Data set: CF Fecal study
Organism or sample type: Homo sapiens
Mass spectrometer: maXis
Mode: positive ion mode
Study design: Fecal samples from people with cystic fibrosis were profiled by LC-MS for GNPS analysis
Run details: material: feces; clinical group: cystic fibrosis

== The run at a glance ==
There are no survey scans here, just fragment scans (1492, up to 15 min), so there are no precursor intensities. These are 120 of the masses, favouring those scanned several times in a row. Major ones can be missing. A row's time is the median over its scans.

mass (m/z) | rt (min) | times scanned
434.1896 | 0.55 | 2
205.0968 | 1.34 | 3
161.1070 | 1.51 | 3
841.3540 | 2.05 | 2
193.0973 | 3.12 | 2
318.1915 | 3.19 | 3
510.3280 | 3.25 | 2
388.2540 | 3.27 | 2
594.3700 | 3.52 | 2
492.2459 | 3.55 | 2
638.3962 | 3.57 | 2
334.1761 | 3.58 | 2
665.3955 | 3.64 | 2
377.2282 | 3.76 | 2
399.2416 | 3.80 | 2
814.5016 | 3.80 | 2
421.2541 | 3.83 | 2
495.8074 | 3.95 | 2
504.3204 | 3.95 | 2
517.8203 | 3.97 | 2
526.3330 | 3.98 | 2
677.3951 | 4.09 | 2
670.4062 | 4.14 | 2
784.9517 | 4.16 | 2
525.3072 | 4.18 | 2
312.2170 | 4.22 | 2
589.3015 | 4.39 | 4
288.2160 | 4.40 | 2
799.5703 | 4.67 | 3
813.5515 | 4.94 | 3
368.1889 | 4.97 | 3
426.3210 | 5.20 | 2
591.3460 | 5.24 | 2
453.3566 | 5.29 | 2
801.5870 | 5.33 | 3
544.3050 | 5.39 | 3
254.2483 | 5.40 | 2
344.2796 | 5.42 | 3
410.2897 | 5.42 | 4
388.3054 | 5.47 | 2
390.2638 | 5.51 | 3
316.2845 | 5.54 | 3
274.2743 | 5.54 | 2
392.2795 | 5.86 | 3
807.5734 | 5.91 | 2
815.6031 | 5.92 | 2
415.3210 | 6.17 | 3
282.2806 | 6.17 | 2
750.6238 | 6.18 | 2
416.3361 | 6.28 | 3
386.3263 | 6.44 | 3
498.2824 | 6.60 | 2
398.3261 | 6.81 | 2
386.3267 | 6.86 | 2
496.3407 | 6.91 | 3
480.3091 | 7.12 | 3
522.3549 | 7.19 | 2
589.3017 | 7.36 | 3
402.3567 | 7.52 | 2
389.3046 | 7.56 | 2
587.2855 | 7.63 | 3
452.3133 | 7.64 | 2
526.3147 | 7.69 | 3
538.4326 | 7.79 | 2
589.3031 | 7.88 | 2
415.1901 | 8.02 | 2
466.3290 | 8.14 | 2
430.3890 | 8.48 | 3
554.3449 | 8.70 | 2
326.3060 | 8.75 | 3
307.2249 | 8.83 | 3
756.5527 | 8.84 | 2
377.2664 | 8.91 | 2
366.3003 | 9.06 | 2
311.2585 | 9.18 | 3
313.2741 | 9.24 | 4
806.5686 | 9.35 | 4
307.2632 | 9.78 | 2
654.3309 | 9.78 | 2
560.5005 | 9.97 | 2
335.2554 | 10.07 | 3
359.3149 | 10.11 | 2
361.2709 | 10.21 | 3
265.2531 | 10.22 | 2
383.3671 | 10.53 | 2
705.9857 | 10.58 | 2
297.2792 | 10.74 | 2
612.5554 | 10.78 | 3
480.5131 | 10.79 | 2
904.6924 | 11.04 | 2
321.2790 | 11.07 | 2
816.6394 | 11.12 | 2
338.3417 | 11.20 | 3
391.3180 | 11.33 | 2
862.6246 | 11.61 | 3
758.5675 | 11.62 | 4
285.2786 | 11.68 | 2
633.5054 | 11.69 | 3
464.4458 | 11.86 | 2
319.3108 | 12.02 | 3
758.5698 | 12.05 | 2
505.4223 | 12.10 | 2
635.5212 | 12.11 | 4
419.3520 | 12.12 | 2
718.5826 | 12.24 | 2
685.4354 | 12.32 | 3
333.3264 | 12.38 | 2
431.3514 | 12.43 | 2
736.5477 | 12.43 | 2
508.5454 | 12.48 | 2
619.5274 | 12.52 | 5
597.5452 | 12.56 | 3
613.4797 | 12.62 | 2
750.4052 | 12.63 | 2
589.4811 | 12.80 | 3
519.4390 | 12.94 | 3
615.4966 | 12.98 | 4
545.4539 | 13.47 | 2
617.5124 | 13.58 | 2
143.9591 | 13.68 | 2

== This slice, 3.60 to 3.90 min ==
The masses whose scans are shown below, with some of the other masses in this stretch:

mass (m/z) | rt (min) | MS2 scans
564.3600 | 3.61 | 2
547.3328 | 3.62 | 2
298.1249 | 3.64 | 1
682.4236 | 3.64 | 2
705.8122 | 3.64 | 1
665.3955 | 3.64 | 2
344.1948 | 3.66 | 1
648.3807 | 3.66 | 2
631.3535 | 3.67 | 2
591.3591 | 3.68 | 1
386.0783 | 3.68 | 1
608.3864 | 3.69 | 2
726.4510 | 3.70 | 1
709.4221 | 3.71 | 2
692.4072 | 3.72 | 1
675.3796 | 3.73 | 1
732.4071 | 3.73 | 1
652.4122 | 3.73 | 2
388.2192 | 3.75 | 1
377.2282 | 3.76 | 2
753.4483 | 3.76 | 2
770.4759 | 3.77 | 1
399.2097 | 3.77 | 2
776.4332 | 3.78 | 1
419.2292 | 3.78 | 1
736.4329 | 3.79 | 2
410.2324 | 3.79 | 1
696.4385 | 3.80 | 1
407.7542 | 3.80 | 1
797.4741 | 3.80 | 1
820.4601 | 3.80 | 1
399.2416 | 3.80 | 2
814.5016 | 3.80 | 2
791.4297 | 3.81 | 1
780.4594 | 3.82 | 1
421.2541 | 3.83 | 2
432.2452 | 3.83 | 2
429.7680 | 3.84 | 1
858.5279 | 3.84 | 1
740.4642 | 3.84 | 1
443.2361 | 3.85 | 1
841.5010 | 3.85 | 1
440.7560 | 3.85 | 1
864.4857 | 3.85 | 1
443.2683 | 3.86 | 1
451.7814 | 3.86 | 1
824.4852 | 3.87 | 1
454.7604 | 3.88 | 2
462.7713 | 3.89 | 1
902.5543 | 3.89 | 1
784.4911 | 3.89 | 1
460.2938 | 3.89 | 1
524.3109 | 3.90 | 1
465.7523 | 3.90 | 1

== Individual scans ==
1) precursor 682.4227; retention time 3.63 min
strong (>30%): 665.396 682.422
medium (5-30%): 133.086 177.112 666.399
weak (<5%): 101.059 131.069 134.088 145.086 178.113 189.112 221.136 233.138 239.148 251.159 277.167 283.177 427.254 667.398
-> Ion C29H64NO16+, likely [M+NH4]+ of C29H60O16; structure open.
Peak formulas, by exact mass:
  133.086: C6H13O3+
  177.112: C8H17O4+
  665.396: C29H61O16+ loss of NH3
  682.422: C29H64NO16+ precursor
Candidates for C29H60O16 [M+NH4]+, with the chance of each:
  0.11 OCCOCCOCCOCCOCCOCCOCCOCC(O)COCCOCCOCCOCCOCCOCCO (in silico)
  0.89 none of these

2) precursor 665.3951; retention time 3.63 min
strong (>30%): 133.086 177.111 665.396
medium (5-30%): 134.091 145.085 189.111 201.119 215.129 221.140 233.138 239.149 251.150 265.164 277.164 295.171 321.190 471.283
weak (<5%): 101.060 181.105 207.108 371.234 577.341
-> Elutes with scan 1, and the two masses fit one molecule, C29H60O16, as [M+NH4]+ there and [M+H]+ here. That would make the ion C29H61O16+.
Peak formulas, by exact mass:
  101.060: C5H9O2+
  133.086: C6H13O3+
  145.085: C7H13O3+
  177.111: C8H17O4+
  189.111: C9H17O4+
  215.129: C11H19O4+
  233.138: C11H21O5+
  239.149: C10H23O6+
  251.150: C11H23O6+
  265.164: C12H25O6+
  277.164: C13H25O6+
  321.190: C15H29O7+
  471.283: C21H43O11+
  577.341: C25H53O14+ loss of C4H8O2
  665.396: C29H61O16+ precursor

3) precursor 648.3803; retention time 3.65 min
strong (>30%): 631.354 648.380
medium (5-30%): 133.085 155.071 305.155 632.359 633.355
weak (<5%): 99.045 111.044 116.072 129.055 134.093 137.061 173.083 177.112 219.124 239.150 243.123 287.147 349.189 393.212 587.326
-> Ion C28H58NO15+, likely [M+NH4]+ of C28H54O15; structure open.
Peak formulas, by exact mass:
  133.085: C6H13O3+
  155.071: C8H11O3+
  177.112: C8H17O4+
  243.123: C12H19O5+
  305.155: C21H21O2+
  631.354: C28H55O15+ loss of NH3
  648.380: C28H58NO15+ precursor
Candidates for C28H54O15 [M+NH4]+, with the chance of each:
  0.08 OCCOCCOCCOCCOCCOCCOC1COC2C(OCCOCCOCCOCCOCCO)COC12 (in silico)
  0.05 O=C(O)CCCCC(=O)OCCOCCOCCOCCOCCOCCOCCOCCOCCOCCOCCO
  0.87 none of these

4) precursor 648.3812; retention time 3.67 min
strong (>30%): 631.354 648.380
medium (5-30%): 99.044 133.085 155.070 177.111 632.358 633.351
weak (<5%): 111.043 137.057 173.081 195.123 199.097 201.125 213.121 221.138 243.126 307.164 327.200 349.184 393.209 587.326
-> Ion C28H58NO15+, likely [M+NH4]+ of C28H54O15; structure open.
Peak formulas, by exact mass:
  99.044: C5H7O2+
  111.043: C6H7O2+
  133.085: C6H13O3+
  155.070: C8H11O3+
  177.111: C8H17O4+
  199.097: C10H15O4+
  349.184: C16H29O8+
  631.354: C28H55O15+ loss of NH3
  648.380: C28H58NO15+ precursor
Candidates for C28H54O15 [M+NH4]+, with the chance of each:
  0.08 OCCOCCOCCOCCOCCOCCOC1COC2C(OCCOCCOCCOCCOCCO)COC12 (in silico)
  0.05 O=C(O)CCCCC(=O)OCCOCCOCCOCCOCCOCCOCCOCCOCCOCCOCCO
  0.87 none of these

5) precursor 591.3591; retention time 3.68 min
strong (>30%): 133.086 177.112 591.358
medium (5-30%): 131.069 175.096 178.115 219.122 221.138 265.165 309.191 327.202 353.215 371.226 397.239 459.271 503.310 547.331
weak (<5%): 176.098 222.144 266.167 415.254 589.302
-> Likely HO-PEG13-OH, OCCOCCOCCOCCOCCOCCOCCOCCOCCOCCOCCOCCOCCO (C26H54O14, [M+H]+). Likely class: Organooxygen compounds.
Peak formulas, by exact mass:
  131.069: C6H11O3+
  133.086: C6H13O3+ from *CCOCCOCCO
  175.096: C8H15O4+
  177.112: C8H17O4+ from *CCOCCOCCOCCO
  219.122: C10H19O5+
  221.138: C10H21O5+ from *CCOCCOCCOCCOCCO
  265.165: C12H25O6+ from *CCOCCOCCOCCOCCOCCO
  309.191: C14H29O7+ from *CCOCCOCCOCCOCCOCCOCCO
  327.202: C14H31O8+ from *OCCOCCOCCOCCOCCOCCOCCO
  353.215: C16H33O8+ from *CCOCCOCCOCCOCCOCCOCCOCCO
  371.226: C16H35O9+ from *OCCOCCOCCOCCOCCOCCOCCOCCO
  415.254: C18H39O10+ from *OCCOCCOCCOCCOCCOCCOCCOCCOCCO
  547.331: C24H51O13+ loss of C2H4O
  591.358: C26H55O14+ precursor
Candidates for C26H54O14 [M+H]+, with the chance of each:
  0.85 HO-PEG13-OH, OCCOCCOCCOCCOCCOCCOCCOCCOCCOCCOCCOCCOCCO
  0.15 none of these

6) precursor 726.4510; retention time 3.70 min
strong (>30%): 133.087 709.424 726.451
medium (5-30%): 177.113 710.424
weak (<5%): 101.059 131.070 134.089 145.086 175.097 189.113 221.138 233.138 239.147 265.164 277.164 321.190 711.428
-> Ion C31H68NO17+, likely [M+NH4]+ of C31H64O17; structure open.
Peak formulas, by exact mass:
  101.059: C5H9O2+
  133.087: C6H13O3+
  145.086: C7H13O3+
  177.113: C8H17O4+
  189.113: C9H17O4+
  233.138: C11H21O5+
  709.424: C31H65O17+ loss of NH3
  726.451: C31H68NO17+ precursor
Candidates for C31H64O17 [M+NH4]+, with the chance of each:
  0.10 OCCOCCOCCOCCOCCOCCOCCOCC(O)COCCOCCOCCOCCOCCOCCOCCO (in silico)
  0.90 none of these

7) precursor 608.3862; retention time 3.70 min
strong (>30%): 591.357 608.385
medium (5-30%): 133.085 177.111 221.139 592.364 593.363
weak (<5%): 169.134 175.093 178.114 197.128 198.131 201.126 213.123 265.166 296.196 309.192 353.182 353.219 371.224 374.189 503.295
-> Elutes with scan 5, and together they fit one molecule, C26H54O14, as [M+H]+ there and [M+NH4]+ here. Likely HO-PEG13-OH, OCCOCCOCCOCCOCCOCCOCCOCCOCCOCCOCCOCCOCCO (C26H54O14, [M+NH4]+).
Peak formulas, by exact mass:
  133.085: C6H13O3+ from *CCOCCOCCO
  177.111: C8H17O4+ from *CCOCCOCCOCCO
  201.126: C14H17O+
  221.139: C10H21O5+ from *CCOCCOCCOCCOCCO
  371.224: C16H35O9+ from *OCCOCCOCCOCCOCCOCCOCCOCCO
  591.357: C26H55O14+ loss of NH3
  608.385: C26H58NO14+ precursor
Candidates for C26H54O14 [M+NH4]+, with the chance of each:
  0.71 HO-PEG13-OH, OCCOCCOCCOCCOCCOCCOCCOCCOCCOCCOCCOCCOCCO
  0.29 none of these

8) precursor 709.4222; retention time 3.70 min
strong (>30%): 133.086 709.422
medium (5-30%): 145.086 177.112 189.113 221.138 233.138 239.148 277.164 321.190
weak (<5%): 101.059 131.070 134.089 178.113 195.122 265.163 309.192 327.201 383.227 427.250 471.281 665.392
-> Appears at about the same time as scan 6, and the two masses fit one molecule, C31H64O17, as [M+NH4]+ there and [M+H]+ here. That would make the ion C31H65O17+.
Peak formulas, by exact mass:
  101.059: C5H9O2+
  131.070: C6H11O3+
  133.086: C6H13O3+
  145.086: C7H13O3+
  177.112: C8H17O4+
  189.113: C9H17O4+
  195.122: C8H19O5+
  221.138: C10H21O5+
  233.138: C11H21O5+
  239.148: C10H23O6+
  265.163: C12H25O6+
  277.164: C13H25O6+
  309.192: C14H29O7+
  321.190: C15H29O7+
  327.201: C14H31O8+
  383.227: C17H35O9+
  471.281: C21H43O11+
  665.392: C29H61O16+ loss of C2H4O
  709.422: C31H65O17+ precursor

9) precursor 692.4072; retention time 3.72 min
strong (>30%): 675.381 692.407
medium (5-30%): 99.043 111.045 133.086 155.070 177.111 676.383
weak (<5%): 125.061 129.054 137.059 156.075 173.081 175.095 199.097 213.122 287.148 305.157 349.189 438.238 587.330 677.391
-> Ion C30H62NO16+, likely [M+NH4]+ of C30H58O16; structure open.
Peak formulas, by exact mass:
  99.043: C5H7O2+
  111.045: C6H7O2+
  125.061: C7H9O2+
  129.054: C6H9O3+
  133.086: C6H13O3+
  155.070: C8H11O3+
  173.081: C8H13O4+
  177.111: C8H17O4+
  199.097: C10H15O4+
  287.148: C14H23O6+
  675.381: C30H59O16+ loss of NH3
  692.407: C30H62NO16+ precursor
Candidates for C30H58O16 [M+NH4]+, with the chance of each:
  0.08 OCCOCCOCCOCCOCCOCCOC1COC2C(OCCOCCOCCOCCOCCOCCO)COC12 (in silico)
  0.04 O=C(O)CCCCC(=O)OCCOCCOCCOCCOCCOCCOCCOCCOCCOCCOCCOCCO
  0.03 O=C(CCCCC(=O)OCCOCCOCCOCCOCCOCCO)OCCOCCOCCOCCOCCOCCO (in silico)
  0.85 none of these

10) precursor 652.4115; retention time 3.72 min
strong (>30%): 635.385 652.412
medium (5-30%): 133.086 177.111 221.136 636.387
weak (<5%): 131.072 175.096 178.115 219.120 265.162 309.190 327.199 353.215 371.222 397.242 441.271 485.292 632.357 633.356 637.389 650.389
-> Likely HO-PEG14-OH, OCCOCCOCCOCCOCCOCCOCCOCCOCCOCCOCCOCCOCCOCCO (C28H58O15, [M+NH4]+). Likely class: Organooxygen compounds.
Peak formulas, by exact mass:
  133.086: C6H13O3+ from *CCOCCOCCO
  175.096: C8H15O4+
  177.111: C8H17O4+ from *CCOCCOCCOCCO
  265.162: C12H25O6+ from *CCOCCOCCOCCOCCOCCO
  353.215: C16H33O8+ from *CCOCCOCCOCCOCCOCCOCCOCCO
  635.385: C28H59O15+ loss of NH3
  652.412: C28H62NO15+ precursor
Candidates for C28H58O15 [M+NH4]+, with the chance of each:
  0.79 HO-PEG14-OH, OCCOCCOCCOCCOCCOCCOCCOCCOCCOCCOCCOCCOCCOCCO
  0.21 none of these

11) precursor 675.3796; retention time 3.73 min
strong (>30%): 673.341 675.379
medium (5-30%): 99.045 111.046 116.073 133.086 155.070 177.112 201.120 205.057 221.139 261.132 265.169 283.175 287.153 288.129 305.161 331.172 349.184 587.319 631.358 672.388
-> Appears at about the same time as scan 9, and the two masses fit one molecule, C30H58O16, as [M+NH4]+ there and [M+H]+ here. So this ion is probably C30H59O16+.

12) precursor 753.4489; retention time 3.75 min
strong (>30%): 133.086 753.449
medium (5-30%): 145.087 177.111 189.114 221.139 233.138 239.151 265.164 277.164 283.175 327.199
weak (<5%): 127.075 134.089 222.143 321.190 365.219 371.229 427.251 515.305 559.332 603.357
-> Best ion formula, uncertain: C33H69O18+.
Peak formulas, by exact mass:
  127.075: C7H11O2+
  133.086: C6H13O3+
  177.111: C8H17O4+
  221.139: C10H21O5+
  233.138: C11H21O5+
  265.164: C12H25O6+
  277.164: C13H25O6+
  283.175: C12H27O7+
  321.190: C15H29O7+
  327.199: C14H31O8+
  365.219: C17H33O8+
  371.229: C16H35O9+
  427.251: C19H39O10+
  515.305: C23H47O12+
  559.332: C25H51O13+
  603.357: C27H55O14+
  753.449: C33H69O18+ precursor

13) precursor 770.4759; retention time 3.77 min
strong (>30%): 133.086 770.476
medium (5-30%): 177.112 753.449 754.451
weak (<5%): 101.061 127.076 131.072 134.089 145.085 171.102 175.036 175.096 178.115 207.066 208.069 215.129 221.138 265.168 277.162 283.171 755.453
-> Best ion formula, uncertain: C33H72NO18+.
Peak formulas, by exact mass:
  127.076: C7H11O2+
  133.086: C6H13O3+
  145.085: C7H13O3+
  177.112: C8H17O4+
  207.066: C11H11O4+
  221.138: C10H21O5+
  753.449: C33H69O18+ loss of NH3
  770.476: C33H72NO18+ precursor

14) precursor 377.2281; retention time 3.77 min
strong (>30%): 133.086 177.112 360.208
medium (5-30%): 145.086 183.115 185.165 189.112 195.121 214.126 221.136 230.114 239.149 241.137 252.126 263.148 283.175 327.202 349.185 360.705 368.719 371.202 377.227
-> Best ion formula, uncertain: C17H33N2O7+. The call may need more than this one scan.
Peak formulas, by exact mass:
  133.086: C6H13O3+
  145.086: C7H13O3+
  177.112: C8H17O4+
  185.165: C10H21N2O+
  189.112: C9H17O4+
  221.136: C10H21O5+
  239.149: C10H23O6+
  263.148: C12H23O6+
  283.175: C12H27O7+ loss of C5H6N2
  377.227: C17H33N2O7+ precursor

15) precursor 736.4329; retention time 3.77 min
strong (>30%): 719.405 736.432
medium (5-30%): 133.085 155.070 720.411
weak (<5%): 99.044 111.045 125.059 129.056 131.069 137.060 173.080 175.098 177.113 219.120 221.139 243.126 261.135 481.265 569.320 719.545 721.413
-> Best ion formula, uncertain: C32H66NO17+.
Peak formulas, by exact mass:
  99.044: C5H7O2+
  111.045: C6H7O2+
  125.059: C7H9O2+
  131.069: C6H11O3+
  133.085: C6H13O3+
  137.060: C8H9O2+
  155.070: C8H11O3+
  173.080: C8H13O4+
  177.113: C8H17O4+
  221.139: C10H21O5+
  719.405: C32H63O17+ loss of NH3
  736.432: C32H66NO17+ precursor

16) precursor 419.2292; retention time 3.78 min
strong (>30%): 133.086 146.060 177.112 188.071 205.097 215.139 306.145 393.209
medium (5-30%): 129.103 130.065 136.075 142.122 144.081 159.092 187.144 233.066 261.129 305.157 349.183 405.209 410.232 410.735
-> Ion C21H31N4O5+, likely [M+H]+ of C21H30N4O5; structure open.
Peak formulas, by exact mass:
  129.103: C6H13N2O+
  130.065: C9H8N+
  136.075: C8H10NO+
  142.122: C8H16NO+
  144.081: C10H10N+
  146.060: C9H8NO+
  159.092: C10H11N2+
  187.144: C9H19N2O2+
  188.071: C11H10NO2+
  205.097: C11H13N2O2+
  215.139: C10H19N2O3+
  233.066: C10H9N4O3+
  306.145: C15H20N3O4+
Candidates for C21H30N4O5 [M+H]+, with the chance of each:
  0.13 CC(C)CC(NC(=O)C(N)C(C)O)C(=O)NC(Cc1c[nH]c2ccccc12)C(=O)O
  0.11 CCC(C)C(NC(=O)C(N)C(C)O)C(=O)NC(Cc1c[nH]c2ccccc12)C(=O)O
  0.07 CC(C)CC(N)C(=O)NC(C(=O)NC(Cc1c[nH]c2ccccc12)C(=O)O)C(C)O
  0.03 CC(C)CC(N)C(=O)NC(CCO)C(=O)NC(Cc1c[nH]c2ccccc12)C(=O)O (in silico)
  0.66 none of these

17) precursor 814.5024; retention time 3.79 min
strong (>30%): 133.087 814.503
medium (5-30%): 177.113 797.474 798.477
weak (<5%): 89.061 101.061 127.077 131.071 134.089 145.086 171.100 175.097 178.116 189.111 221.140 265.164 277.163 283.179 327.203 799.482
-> Best ion formula, uncertain: C35H76NO19+.
Peak formulas, by exact mass:
  131.071: C6H11O3+
  133.087: C6H13O3+
  145.086: C7H13O3+
  175.097: C8H15O4+
  177.113: C8H17O4+
  797.474: C35H73O19+ loss of NH3
  814.503: C35H76NO19+ precursor

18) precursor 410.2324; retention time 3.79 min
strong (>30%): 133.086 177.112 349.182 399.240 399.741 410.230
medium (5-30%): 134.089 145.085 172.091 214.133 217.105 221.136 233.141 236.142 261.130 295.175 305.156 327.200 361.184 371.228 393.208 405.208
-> Losses from the precursor: NH3 to 393.208. Formula: undetermined. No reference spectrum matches.

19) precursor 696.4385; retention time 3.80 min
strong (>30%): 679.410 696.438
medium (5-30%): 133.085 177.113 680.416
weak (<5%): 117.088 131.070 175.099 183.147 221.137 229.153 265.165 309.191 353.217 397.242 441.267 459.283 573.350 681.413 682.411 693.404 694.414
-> [M+NH4]+ of C30H62O16; best candidate, uncertain: HO-PEG15-OH, OCCOCCOCCOCCOCCOCCOCCOCCOCCOCCOCCOCCOCCOCCOCCO.
Peak formulas, by exact mass:
  131.070: C6H11O3+
  133.085: C6H13O3+
  177.113: C8H17O4+
  221.137: C10H21O5+
  265.165: C12H25O6+
  309.191: C14H29O7+
  353.217: C16H33O8+
  679.410: C30H63O16+ loss of NH3
  696.438: C30H66NO16+ precursor
Candidates for C30H62O16 [M+NH4]+, with the chance of each:
  0.59 HO-PEG15-OH, OCCOCCOCCOCCOCCOCCOCCOCCOCCOCCOCCOCCOCCOCCOCCO
  0.03 CCOC(O)COCCOCCOCCOCCOCCOCCOCCOCCOCCOCCOCCOCCOCCO
  0.38 none of these

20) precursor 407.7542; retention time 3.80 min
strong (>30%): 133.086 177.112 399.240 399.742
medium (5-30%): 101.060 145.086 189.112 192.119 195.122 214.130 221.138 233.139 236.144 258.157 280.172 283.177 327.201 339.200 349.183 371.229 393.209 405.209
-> Low-mass fragments fit 133.086 C6H13O3+. Commonly read as 133.086 (polyethylene glycol unit), though other structures fit. Formula: undetermined. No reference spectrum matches.

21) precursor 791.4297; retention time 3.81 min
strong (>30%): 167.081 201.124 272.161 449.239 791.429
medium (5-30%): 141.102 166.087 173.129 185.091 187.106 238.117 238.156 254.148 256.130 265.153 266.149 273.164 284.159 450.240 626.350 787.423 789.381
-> Tentatively CC(NC(=O)C(NC(=O)C(N)C(C)O)C(C)C)C(=O)NC(C)C(=O)N1CCCC1C(=O)NC(CO)C(=O)NC(C(=O)NC(Cc1ccccc1)C(=O)O)C(C)C or a related isomer (C37H58N8O11, [M+H]+). Likely class: Polypeptides.
Peak formulas, by exact mass:
  141.102: C7H13N2O+
  166.087: C9H12NO2+
  167.081: C8H11N2O2+
  173.129: C8H17N2O2+
  185.091: C8H13N2O3+
  201.124: C9H17N2O3+
  238.117: C11H16N3O3+
  238.156: C12H20N3O2+
  266.149: C13H20N3O3+
  284.159: C13H22N3O4+
  791.429: C37H59N8O11+ precursor
Candidates for C37H58N8O11 [M+H]+, with the chance of each:
  0.41 CC(NC(=O)C(NC(=O)C(N)C(C)O)C(C)C)C(=O)NC(C)C(=O)N1CCCC1C(=O)NC(CO)C(=O)NC(C(=O)NC(Cc1ccccc1)C(=O)O)C(C)C
  0.04 CC(C)CC(NC(=O)C(N)CO)C(=O)NC(C)C(=O)NC(C)C(=O)N1CCCC1C(=O)NC(CO)C(=O)NC(C(=O)NC(Cc1ccccc1)C(=O)O)C(C)C (in silico)
  0.55 none of these

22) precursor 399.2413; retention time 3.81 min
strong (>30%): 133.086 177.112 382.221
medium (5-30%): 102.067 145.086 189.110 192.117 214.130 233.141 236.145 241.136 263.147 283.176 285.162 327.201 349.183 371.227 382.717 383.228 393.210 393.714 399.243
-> Best ion formula, uncertain: C18H39O7S+.
Peak formulas, by exact mass:
  133.086: C6H13O3+
  145.086: C7H13O3+
  177.112: C8H17O4+
  263.147: C12H23O6+
  283.176: C12H27O7+
  399.243: C18H39O7S+ precursor
Candidates for C18H38O7S [M+H]+, with the chance of each:
  0.39 2-[2-(2-dodecoxyethoxy)ethoxy]ethyl hydrogen sulfate, CCCCCCCCCCCCOCCOCCOCCOS(=O)(=O)O
  0.61 none of these

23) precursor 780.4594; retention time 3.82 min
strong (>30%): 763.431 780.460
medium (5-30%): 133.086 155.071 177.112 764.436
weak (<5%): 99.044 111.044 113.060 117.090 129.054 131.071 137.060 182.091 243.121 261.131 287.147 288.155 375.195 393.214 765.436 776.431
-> Losses from the precursor: NH3 to 763.431. Low-mass fragments fit 131.071 C6H11O3+, 113.060 C6H9O2+. Formula: undetermined. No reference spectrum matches.

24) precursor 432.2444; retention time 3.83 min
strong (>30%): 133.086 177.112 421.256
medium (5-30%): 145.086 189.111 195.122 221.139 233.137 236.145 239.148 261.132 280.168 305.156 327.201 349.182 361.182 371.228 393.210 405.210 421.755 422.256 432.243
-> Low-mass fragments fit 145.086 C7H13O3+, 133.086 C6H13O3+. Commonly read as 133.086 (polyethylene glycol unit), though other structures fit. Formula: undetermined. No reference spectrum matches.

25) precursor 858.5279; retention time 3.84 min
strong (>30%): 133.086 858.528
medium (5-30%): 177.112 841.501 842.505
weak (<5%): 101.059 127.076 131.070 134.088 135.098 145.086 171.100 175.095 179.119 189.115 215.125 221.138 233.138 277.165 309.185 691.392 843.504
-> Losses from the precursor: NH3 to 841.501. Low-mass fragments fit 145.086 C7H13O3+, 133.086 C6H13O3+. Commonly read as 133.086 (polyethylene glycol unit), though other structures fit. Formula: undetermined. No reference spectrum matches.

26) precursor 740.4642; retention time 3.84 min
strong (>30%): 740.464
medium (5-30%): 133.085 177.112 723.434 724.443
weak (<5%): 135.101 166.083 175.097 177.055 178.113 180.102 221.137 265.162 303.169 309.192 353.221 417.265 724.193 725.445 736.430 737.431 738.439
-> [M+NH4]+ of C32H66O17; best candidate, uncertain: HO-PEG16-OH, OCCOCCOCCOCCOCCOCCOCCOCCOCCOCCOCCOCCOCCOCCOCCOCCO.
Peak formulas, by exact mass:
  133.085: C6H13O3+
  135.101: C6H15O3+
  175.097: C8H15O4+
  177.055: C10H9O3+
  177.112: C8H17O4+
  180.102: C10H14NO2+
  221.137: C10H21O5+
  309.192: C14H29O7+
  723.434: C32H67O17+ loss of NH3
  740.464: C32H70NO17+ precursor
Candidates for C32H66O17 [M+NH4]+, with the chance of each:
  0.51 HO-PEG16-OH, OCCOCCOCCOCCOCCOCCOCCOCCOCCOCCOCCOCCOCCOCCOCCOCCO
  0.49 none of these

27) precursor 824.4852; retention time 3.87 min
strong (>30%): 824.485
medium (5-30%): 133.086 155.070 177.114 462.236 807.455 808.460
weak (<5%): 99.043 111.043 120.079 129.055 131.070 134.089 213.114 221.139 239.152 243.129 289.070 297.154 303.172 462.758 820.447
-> Best ion formula, uncertain: C36H74NO19+.
Peak formulas, by exact mass:
  99.043: C5H7O2+
  111.043: C6H7O2+
  129.055: C6H9O3+
  131.070: C6H11O3+
  133.086: C6H13O3+
  155.070: C8H11O3+
  177.114: C11H15NO+•
  213.114: C14H15NO+•
  221.139: C10H21O5+
  239.152: C13H21NO3+•
  289.070: C15H13O6+
  297.154: C12H25O8+
  303.172: C22H23O+
  807.455: C36H71O19+ loss of NH3
  824.485: C36H74NO19+ precursor

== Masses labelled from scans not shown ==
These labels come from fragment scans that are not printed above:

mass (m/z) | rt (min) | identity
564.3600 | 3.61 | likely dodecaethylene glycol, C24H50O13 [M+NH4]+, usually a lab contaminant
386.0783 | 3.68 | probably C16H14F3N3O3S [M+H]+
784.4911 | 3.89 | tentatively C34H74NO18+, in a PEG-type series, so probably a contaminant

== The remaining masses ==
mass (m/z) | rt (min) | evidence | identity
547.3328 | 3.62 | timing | probably [M+H]+ of the molecule that gives 564.3600 (likely dodecaethylene glycol), usually a lab contaminant
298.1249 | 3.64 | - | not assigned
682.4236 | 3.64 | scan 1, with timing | probably [M+NH4]+ of the molecule that gives 665.3955 (C29H60O16), in a PEG-type series, so probably a contaminant
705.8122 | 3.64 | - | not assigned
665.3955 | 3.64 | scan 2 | probably C29H60O16 [M+H]+, in a PEG-type series, so probably a contaminant
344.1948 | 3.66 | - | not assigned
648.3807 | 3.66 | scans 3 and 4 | probably C28H54O15 [M+NH4]+, in a PEG-type series, so probably a contaminant
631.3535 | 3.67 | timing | probably [M+H]+ of the molecule that gives 648.3807 (C28H54O15), in a PEG-type series, so probably a contaminant
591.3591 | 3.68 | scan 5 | likely HO-PEG13-OH, C26H54O14 [M+H]+, usually a lab contaminant
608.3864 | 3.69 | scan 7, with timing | probably [M+NH4]+ of the molecule that gives 591.3591 (likely HO-PEG13-OH), usually a lab contaminant
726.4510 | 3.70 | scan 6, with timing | probably [M+NH4]+ of the molecule that gives 709.4221 (C31H64O17), in a PEG-type series, so probably a contaminant
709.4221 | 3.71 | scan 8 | probably C31H64O17 [M+H]+, in a PEG-type series, so probably a contaminant
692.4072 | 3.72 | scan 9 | probably C30H58O16 [M+NH4]+, in a PEG-type series, so probably a contaminant
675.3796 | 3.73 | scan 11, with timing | probably [M+H]+ of the molecule that gives 692.4072 (C30H58O16), in a PEG-type series, so probably a contaminant
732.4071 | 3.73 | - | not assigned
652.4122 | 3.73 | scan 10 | likely HO-PEG14-OH, C28H58O15 [M+NH4]+, usually a lab contaminant
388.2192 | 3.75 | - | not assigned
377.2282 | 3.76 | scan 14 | tentatively C17H33N2O7+
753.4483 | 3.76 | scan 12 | tentatively C33H69O18+, in a PEG-type series, so probably a contaminant
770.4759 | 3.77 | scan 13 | tentatively C33H72NO18+, in a PEG-type series, so probably a contaminant
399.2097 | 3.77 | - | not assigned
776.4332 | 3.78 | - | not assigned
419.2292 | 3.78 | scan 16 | probably C21H30N4O5 [M+H]+
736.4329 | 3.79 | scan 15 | tentatively C32H66NO17+, in a PEG-type series, so probably a contaminant
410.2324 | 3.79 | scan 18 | not assigned
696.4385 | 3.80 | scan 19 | tentatively HO-PEG15-OH, C30H62O16 [M+NH4]+, usually a lab contaminant
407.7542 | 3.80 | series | likely an ethoxylated polymer, in a series 44.026 Da apart in neutral mass
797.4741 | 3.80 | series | likely an ethoxylated polymer, in a series 44.026 Da apart in neutral mass
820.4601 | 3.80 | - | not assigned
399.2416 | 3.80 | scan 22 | tentatively C18H39O7S+, in a PEG-type series, so probably a contaminant
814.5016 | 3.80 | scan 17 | tentatively C35H76NO19+, in a PEG-type series, so probably a contaminant
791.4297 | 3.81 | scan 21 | tentatively CC(NC(=O)C(NC(=O)C(N)C(C)O)C(C)C)C(=O)NC(C)C(=O)N1CCCC1C(=O)NC(CO)C(=O)NC(C(=O)NC(Cc1ccccc1)C(=O)O)C(C)C or an isomer, C37H58N8O11 [M+H]+
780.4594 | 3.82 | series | likely an ethoxylated polymer, in a series 44.026 Da apart in neutral mass
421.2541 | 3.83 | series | likely an ethoxylated polymer, in a series 44.026 Da apart in neutral mass
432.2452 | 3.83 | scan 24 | not assigned
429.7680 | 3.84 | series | likely an ethoxylated polymer, in a series 44.026 Da apart in neutral mass
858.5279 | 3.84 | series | likely an ethoxylated polymer, in a series 44.026 Da apart in neutral mass
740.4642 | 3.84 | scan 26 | tentatively HO-PEG16-OH, C32H66O17 [M+NH4]+, usually a lab contaminant
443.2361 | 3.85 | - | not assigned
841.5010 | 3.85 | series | likely an ethoxylated polymer, in a series 44.026 Da apart in neutral mass
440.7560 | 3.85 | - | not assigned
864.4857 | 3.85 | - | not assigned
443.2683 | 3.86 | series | likely an ethoxylated polymer, in a series 44.026 Da apart in neutral mass
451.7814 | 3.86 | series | likely an ethoxylated polymer, in a series 44.026 Da apart in neutral mass
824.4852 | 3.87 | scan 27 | tentatively C36H74NO19+, in a PEG-type series, so probably a contaminant
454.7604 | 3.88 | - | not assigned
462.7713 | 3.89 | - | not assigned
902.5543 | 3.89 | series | likely an ethoxylated polymer, in a series 44.026 Da apart in neutral mass
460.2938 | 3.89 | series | likely an ethoxylated polymer, in a series 44.026 Da apart in neutral mass
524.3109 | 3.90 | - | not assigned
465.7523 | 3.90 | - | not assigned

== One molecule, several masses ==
- At 3.61 min, 2 masses probably come from one molecule, likely dodecaethylene glycol (C24H50O13), usually a lab contaminant: 564.3600 [M+NH4]+ and 547.3328 [M+H]+.
- At 3.64 min, 2 masses probably come from one molecule, C29H60O16, in a PEG-type series, so probably a contaminant: 665.3955 [M+H]+ and 682.4236 [M+NH4]+.
- At 3.66 min, 2 masses probably come from one molecule, C28H54O15, in a PEG-type series, so probably a contaminant: 648.3807 [M+NH4]+ and 631.3535 [M+H]+.
- At 3.68 min, 2 masses probably come from one molecule, likely HO-PEG13-OH (C26H54O14), usually a lab contaminant: 591.3591 [M+H]+ and 608.3864 [M+NH4]+.
- At 3.71 min, 2 masses probably come from one molecule, C31H64O17, in a PEG-type series, so probably a contaminant: 709.4221 [M+H]+ and 726.4510 [M+NH4]+.
- At 3.72 min, 2 masses probably come from one molecule, C30H58O16, in a PEG-type series, so probably a contaminant: 692.4072 [M+NH4]+ and 675.3796 [M+H]+.